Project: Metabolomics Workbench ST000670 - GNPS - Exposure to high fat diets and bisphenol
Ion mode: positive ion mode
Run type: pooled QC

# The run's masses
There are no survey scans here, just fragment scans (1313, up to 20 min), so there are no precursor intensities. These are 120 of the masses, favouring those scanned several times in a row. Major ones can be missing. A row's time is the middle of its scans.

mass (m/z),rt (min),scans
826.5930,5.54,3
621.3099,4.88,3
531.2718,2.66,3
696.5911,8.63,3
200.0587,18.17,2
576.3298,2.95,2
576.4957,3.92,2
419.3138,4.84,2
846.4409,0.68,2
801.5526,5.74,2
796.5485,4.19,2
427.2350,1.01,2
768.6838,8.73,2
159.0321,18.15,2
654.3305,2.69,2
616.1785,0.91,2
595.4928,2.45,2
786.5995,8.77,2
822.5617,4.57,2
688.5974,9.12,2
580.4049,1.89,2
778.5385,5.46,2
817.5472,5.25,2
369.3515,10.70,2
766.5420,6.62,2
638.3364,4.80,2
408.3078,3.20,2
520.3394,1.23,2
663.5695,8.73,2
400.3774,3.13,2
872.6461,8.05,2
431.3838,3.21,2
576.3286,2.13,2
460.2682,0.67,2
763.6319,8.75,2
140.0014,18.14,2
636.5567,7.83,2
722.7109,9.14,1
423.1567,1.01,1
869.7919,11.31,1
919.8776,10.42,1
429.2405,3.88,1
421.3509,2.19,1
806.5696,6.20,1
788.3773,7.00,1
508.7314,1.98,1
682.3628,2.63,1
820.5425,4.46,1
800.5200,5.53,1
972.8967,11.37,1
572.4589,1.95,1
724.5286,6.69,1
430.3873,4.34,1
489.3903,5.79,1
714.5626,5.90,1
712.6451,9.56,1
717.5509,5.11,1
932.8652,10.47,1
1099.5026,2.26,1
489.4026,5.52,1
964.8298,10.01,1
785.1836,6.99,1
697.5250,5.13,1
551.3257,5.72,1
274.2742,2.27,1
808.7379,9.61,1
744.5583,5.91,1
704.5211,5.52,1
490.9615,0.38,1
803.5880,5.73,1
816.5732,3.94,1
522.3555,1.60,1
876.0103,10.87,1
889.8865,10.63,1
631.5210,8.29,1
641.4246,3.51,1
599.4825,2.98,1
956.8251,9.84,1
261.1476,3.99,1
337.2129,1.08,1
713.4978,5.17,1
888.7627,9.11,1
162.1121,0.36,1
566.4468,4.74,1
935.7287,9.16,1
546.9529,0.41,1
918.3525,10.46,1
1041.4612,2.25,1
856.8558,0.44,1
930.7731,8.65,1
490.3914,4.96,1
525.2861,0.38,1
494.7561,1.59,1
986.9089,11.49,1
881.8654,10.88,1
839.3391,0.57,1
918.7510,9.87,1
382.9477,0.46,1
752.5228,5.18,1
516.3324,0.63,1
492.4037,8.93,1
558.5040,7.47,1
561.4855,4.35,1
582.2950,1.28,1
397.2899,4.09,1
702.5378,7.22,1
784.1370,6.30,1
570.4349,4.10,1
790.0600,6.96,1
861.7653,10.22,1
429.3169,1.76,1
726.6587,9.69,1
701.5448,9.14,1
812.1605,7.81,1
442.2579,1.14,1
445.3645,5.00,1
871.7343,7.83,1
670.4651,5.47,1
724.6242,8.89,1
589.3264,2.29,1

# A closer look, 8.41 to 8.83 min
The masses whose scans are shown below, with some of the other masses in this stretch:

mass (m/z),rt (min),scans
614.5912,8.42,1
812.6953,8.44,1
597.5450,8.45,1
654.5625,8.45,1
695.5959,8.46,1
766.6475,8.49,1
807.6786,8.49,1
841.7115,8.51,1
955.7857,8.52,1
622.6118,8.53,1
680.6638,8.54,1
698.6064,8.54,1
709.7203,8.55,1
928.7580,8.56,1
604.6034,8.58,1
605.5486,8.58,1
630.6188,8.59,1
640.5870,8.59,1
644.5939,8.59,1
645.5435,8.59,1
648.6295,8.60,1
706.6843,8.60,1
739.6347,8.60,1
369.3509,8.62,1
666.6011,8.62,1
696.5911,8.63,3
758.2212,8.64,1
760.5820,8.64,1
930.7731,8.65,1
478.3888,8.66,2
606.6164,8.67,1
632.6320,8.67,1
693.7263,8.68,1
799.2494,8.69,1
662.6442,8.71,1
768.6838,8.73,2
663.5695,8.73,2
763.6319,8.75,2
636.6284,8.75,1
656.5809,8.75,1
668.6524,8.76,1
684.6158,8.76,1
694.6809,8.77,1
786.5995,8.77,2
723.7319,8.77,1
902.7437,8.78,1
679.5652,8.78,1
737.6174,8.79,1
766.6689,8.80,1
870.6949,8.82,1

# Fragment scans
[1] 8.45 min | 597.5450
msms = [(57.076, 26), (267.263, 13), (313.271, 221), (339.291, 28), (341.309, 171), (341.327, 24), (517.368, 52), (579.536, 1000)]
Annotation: Best ion formula, uncertain: C37H73O5+.
Annotated peaks:
- 579.536 C37H71O4+

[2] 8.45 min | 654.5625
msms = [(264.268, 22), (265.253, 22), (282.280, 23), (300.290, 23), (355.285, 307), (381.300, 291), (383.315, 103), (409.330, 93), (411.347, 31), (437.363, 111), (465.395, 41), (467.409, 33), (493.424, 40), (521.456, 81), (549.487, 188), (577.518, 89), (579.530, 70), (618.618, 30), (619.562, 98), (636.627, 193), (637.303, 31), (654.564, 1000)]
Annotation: triacylglycerol; TG 36:1; C39H72O6; [M+NH4]+.
Annotated peaks:
- 654.564 precursor
- 577.518 C37H69O4+
- 549.487 C35H65O4+
- 521.456 C33H61O4+
- 493.424 C31H57O4+
- 467.409 C29H55O4+
- 465.395 C29H53O4+
- 437.363 C27H49O4+
- 411.347 C25H47O4+
- 409.330 C25H45O4+
- 383.315 C23H43O4+
- 381.300 C23H41O4+
- 355.285 C21H39O4+
- 300.290 C18H38NO2+
- 282.280 C18H36NO+
- 265.253 C18H33O+
- 264.268 C18H34N+

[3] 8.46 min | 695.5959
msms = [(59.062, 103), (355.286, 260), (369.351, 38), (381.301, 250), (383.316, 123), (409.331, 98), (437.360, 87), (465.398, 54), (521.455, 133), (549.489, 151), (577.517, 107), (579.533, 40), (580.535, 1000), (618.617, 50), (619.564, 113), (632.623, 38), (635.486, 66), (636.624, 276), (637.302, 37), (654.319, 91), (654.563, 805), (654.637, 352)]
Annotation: Best ion formula, uncertain: C41H79N2O6+. Another ion of the same compound would help confirm this.
Annotated peaks:
- 654.563 C39H76NO6+
- 580.535 C39H68N2O+•
- 579.533 C37H71O4+
- 549.489 C35H65O4+
- 437.360 C22H49N2O6+
- 409.331 C25H45O4+
- 383.316 C23H43O4+
- 381.301 C23H41O4+
- 355.286 C21H39O4+

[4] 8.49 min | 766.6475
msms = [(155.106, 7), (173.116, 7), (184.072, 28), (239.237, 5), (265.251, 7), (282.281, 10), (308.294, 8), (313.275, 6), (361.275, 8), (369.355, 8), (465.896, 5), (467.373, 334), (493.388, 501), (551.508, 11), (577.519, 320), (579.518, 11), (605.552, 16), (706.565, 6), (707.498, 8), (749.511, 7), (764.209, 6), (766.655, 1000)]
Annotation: Best ion formula, uncertain: C46H88NO7+.
Annotated peaks:
- 766.655 precursor
- 577.519 C37H69O4+
- 493.388 C30H53O5+
- 467.373 C28H51O5+

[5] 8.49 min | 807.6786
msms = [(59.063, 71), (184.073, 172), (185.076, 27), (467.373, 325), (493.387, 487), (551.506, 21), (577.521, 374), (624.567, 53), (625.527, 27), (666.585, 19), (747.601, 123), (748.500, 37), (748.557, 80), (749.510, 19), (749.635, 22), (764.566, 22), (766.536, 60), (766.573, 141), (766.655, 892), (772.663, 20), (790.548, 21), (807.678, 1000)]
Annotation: Best ion formula, uncertain: C48H91N2O7+. Another ion of the same compound would help confirm this.
Annotated peaks:
- 807.678 precursor
- 766.655 C46H88NO7+
- 747.601 C45H81NO7+•
- 577.521 C37H69O4+
- 467.373 C28H51O5+

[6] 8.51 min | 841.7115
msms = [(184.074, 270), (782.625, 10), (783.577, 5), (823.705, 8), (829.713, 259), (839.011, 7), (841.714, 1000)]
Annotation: Fragments are those of a sphingomyelin. Mass fits SM 44:2;O2, C49H97N2O6P, as [M+H]+.
Annotated peaks:
- 841.714 precursor
- 184.074 C5H15NO4P+

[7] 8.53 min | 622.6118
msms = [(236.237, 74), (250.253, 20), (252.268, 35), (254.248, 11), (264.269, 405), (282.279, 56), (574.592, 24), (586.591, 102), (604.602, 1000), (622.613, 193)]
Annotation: The fragments point to ceramide: Cer 18:1;O2/22:0, C40H79NO3, [M+H]+.
Annotated peaks:
- 622.613 precursor
- 604.602 C40H78NO2+
- 586.591 C40H76NO+
- 282.279 C18H36NO+
- 264.269 C18H34N+
- 236.237 C16H30N+

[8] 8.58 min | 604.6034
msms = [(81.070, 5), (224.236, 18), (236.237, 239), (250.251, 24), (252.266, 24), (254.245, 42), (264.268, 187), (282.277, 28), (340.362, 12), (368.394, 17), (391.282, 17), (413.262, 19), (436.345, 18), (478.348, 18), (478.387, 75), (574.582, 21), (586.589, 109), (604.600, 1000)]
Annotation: Elutes with scan 7, and the two masses fit one molecule, C40H79NO3, as [M+H]+ there and [M+H-H2O]+ here. So this ion is probably C40H78NO2+.
Annotated peaks:
- 604.600 precursor
- 586.589 C40H76NO+
- 282.277 C18H36NO+
- 264.268 C18H34N+
- 236.237 C16H30N+

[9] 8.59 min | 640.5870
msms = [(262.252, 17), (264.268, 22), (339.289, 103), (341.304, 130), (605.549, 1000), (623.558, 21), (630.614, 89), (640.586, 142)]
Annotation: Ion C39H78NO5+, likely [M+NH4]+ of C39H74O5; structure open. Class: Glycerolipids.
Annotated peaks:
- 640.586 precursor
- 605.549 C39H73O4+
- 341.304 C21H41O3+
- 339.289 C21H39O3+

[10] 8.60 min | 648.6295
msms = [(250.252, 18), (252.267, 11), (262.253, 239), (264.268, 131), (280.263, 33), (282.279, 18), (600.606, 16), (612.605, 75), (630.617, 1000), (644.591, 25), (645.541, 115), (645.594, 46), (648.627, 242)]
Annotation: Ion C42H82NO3+, likely [M+H]+ of C42H81NO3; structure open. Class: Sphingolipids.
Annotated peaks:
- 648.627 precursor
- 630.617 C42H80NO2+
- 612.605 C42H78NO+
- 264.268 C18H34N+
- 262.253 C18H32N+

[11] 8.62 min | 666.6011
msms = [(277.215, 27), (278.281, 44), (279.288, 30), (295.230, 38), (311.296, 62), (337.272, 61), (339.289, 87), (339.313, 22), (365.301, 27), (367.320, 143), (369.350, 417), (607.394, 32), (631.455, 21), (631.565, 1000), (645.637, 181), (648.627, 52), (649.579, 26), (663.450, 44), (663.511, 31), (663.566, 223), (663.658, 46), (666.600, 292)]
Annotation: Ion C41H80NO5+, likely [M+NH4]+ of C41H76O5; structure open.
Annotated peaks:
- 666.600 precursor
- 631.565 C41H75O4+
- 367.320 C23H43O3+
- 339.289 C21H39O3+
- 337.272 C21H37O3+
- 311.296 C20H39O2+

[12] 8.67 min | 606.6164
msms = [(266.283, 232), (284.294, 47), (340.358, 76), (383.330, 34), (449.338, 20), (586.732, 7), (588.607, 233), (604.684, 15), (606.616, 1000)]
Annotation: Ion formula C40H80NO2+; adduct and structure open. Class: Sphingolipids.
Annotated peaks:
- 606.616 precursor
- 588.607 C40H78NO+
- 340.358 C22H46NO+
- 284.294 C18H38NO+
- 266.283 C18H36N+

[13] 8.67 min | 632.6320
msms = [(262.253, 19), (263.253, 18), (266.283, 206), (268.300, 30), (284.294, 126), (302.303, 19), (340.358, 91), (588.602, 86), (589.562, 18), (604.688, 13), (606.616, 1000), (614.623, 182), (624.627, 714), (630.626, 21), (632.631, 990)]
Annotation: Likely the lipid Cer 42:1;O2 (C42H83NO3, [M+H-H2O]+).
Annotated peaks:
- 632.631 precursor
- 614.623 C42H80NO+
- 606.616 C40H80NO2+
- 340.358 C22H46NO+
- 284.294 C18H38NO+
- 266.283 C18H36N+

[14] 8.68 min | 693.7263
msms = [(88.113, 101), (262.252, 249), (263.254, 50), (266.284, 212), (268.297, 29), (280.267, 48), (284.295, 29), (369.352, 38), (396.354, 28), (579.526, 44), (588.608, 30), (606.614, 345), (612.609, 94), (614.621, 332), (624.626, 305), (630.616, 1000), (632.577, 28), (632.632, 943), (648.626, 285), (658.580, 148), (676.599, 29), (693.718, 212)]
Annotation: Reads as inorganic or metal-containing ion.

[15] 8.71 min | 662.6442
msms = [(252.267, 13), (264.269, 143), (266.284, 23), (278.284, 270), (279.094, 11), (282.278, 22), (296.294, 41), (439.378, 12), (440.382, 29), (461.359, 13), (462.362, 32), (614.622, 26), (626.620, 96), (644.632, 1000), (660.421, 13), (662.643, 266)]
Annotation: A weak lead: Cer 43:2;O2, C43H83NO3, [M+H]+.
Annotated peaks:
- 662.643 precursor
- 644.632 C43H82NO2+
- 626.620 C43H80NO+
- 296.294 C19H38NO+
- 278.284 C19H36N+
- 264.269 C18H34N+

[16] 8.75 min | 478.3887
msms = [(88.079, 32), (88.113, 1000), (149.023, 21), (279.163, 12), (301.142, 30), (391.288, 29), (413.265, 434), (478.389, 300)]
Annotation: Best ion formula, uncertain: C29H52NO4+. This scan alone may not settle the call.
Annotated peaks:
- 478.389 precursor
- 88.113 C5H14N+

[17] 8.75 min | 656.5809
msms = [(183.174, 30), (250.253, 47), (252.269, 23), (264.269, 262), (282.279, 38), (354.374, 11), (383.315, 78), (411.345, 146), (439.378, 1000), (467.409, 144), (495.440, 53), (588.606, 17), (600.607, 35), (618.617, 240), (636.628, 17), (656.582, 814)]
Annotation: Ion formula C39H78NO6+; adduct and structure open. Class: Glycerolipids.
Annotated peaks:
- 656.582 precursor
- 495.440 C31H59O4+
- 467.409 C29H55O4+
- 439.378 C27H51O4+
- 411.345 C25H47O4+
- 383.315 C23H43O4+
- 264.269 C18H34N+
- 250.253 C17H32N+

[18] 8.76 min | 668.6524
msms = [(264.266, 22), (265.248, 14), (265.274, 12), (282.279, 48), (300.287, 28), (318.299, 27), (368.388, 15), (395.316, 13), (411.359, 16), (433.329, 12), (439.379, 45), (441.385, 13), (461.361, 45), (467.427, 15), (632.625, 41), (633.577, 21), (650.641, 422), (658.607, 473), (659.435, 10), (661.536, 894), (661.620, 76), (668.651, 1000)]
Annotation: Ion formula C42H86NO4+; adduct and structure open.

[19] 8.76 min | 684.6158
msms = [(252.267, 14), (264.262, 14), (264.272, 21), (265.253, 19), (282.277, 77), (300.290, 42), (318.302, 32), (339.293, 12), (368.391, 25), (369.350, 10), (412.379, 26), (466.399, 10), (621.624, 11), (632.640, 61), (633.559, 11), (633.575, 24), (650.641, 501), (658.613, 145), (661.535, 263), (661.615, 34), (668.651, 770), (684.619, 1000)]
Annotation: Reads as inorganic or metal-containing ion.

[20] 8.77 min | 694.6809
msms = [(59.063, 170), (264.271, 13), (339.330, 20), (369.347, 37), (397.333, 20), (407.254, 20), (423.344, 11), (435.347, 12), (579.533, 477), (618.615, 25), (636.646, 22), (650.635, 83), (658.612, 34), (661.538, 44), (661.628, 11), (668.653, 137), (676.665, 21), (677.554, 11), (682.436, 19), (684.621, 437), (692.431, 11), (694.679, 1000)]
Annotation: Reads as inorganic or metal-containing ion.

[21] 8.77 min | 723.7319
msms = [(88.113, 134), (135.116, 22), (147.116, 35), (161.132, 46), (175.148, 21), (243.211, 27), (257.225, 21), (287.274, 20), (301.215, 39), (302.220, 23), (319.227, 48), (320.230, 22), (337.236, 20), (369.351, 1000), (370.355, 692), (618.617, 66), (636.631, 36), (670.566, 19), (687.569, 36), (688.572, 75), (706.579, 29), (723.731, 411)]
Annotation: Formula candidates: C46H95N2O3+ 0.64. Top candidate: [M+H]+ of C46H94N2O3. Under C46H95N2O3+: fragments: 369.351 C27H45+, 161.132 C12H17+, 88.113 C5H14N+. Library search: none.

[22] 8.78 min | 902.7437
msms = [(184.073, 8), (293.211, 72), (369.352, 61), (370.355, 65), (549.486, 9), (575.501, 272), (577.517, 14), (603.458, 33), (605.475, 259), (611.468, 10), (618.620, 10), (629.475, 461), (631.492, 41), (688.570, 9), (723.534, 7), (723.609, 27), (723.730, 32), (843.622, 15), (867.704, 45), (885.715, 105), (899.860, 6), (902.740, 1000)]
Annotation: Best ion formula, uncertain: C55H100NO8+.
Annotated peaks:
- 902.740 precursor
- 885.715 C55H97O8+
- 867.704 C55H95O7+
- 723.609 C44H83O7+
- 631.492 C39H67O6+
- 629.475 C39H65O6+
- 605.475 C37H65O6+
- 575.501 C37H67O4+
- 369.352 C27H45+
- 293.211 C18H29O3+

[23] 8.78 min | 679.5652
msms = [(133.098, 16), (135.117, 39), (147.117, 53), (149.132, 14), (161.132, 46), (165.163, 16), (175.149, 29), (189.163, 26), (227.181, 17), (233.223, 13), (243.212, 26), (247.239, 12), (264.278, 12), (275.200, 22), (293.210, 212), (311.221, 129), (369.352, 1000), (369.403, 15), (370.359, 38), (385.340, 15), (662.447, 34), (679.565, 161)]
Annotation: Ion formula C45H75O4+; adduct and structure open.
Annotated peaks:
- 679.565 precursor
- 369.352 C27H45+
- 311.221 C18H31O4+
- 293.210 C18H29O3+
- 161.132 C12H17+
- 147.117 C11H15+

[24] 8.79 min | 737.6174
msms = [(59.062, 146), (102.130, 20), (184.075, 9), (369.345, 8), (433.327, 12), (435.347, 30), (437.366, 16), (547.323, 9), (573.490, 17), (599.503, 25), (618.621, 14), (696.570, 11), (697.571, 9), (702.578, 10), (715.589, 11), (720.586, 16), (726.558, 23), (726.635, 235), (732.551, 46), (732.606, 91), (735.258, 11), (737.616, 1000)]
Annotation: Ion formula C47H81N2O4+; adduct and structure open. Another ion of the same compound would help confirm this.

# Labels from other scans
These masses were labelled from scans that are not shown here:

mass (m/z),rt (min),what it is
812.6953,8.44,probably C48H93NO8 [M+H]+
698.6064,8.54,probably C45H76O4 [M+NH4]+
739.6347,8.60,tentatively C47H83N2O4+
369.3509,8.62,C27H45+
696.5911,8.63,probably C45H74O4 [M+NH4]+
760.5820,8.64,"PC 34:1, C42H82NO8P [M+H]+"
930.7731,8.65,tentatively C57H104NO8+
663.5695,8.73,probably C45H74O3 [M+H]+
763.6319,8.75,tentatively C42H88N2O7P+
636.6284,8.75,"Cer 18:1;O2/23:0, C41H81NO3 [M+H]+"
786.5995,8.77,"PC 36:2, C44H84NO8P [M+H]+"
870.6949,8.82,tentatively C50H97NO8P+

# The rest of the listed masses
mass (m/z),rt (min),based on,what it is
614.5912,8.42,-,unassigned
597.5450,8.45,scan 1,tentatively C37H73O5+
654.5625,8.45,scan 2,"TG 36:1, C39H72O6 [M+NH4]+"
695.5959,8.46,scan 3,tentatively C41H79N2O6+
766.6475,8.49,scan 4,tentatively C46H88NO7+
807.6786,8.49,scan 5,tentatively C48H91N2O7+
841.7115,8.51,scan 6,"SM 44:2;O2, C49H97N2O6P [M+H]+"
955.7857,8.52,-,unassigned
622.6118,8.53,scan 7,"Cer 18:1;O2/22:0, C40H79NO3 [M+H]+"
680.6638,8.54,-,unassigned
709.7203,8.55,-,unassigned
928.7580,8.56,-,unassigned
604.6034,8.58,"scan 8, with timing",probably [M+H-H2O]+ of the molecule that gives 622.6118 (Cer 18:1;O2/22:0)
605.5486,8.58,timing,probably [M+H-H2O]+ of the molecule that gives 640.5870 (C39H74O5)
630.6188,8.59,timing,probably [M+H-H2O]+ of the molecule that gives 648.6295 (C42H81NO3)
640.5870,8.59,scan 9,probably C39H74O5 [M+NH4]+
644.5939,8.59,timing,probably [M+Na]+ of the molecule that gives 622.6118 (Cer 18:1;O2/22:0)
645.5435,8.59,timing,probably [M+Na]+ of the molecule that gives 640.5870 (C39H74O5)
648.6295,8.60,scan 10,probably C42H81NO3 [M+H]+
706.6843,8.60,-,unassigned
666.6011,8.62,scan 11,probably C41H76O5 [M+NH4]+
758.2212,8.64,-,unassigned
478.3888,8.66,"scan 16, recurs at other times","tentatively C29H52NO4+ (perhaps background, or a peak's tail)"
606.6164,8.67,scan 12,C40H80NO2+
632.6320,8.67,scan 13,"likely Cer 42:1;O2, C42H83NO3 [M+H-H2O]+"
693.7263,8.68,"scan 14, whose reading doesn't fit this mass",unassigned
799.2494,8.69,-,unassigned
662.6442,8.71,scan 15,"tentatively Cer 43:2;O2, C43H83NO3 [M+H]+"
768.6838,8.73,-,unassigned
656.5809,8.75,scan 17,C39H78NO6+
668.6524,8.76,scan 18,probably C42H86NO4+
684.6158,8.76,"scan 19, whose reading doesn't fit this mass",unassigned
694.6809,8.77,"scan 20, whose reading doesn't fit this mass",unassigned
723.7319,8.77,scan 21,unassigned
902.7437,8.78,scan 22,tentatively C55H100NO8+
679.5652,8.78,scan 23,C45H75O4+
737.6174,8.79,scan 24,probably C47H81N2O4+
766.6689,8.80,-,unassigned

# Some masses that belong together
- At 8.53 min, 3 masses probably come from one molecule, Cer 18:1;O2/22:0 (C40H79NO3): 622.6118 [M+H]+, 644.5939 [M+Na]+ and 604.6034 [M+H-H2O]+.
- At 8.59 min, 3 masses probably come from one molecule, C39H74O5: 640.5870 [M+NH4]+, 645.5435 [M+Na]+ and 605.5486 [M+H-H2O]+.
- At 8.60 min, 2 masses probably come from one molecule, C42H81NO3: 648.6295 [M+H]+ and 630.6188 [M+H-H2O]+.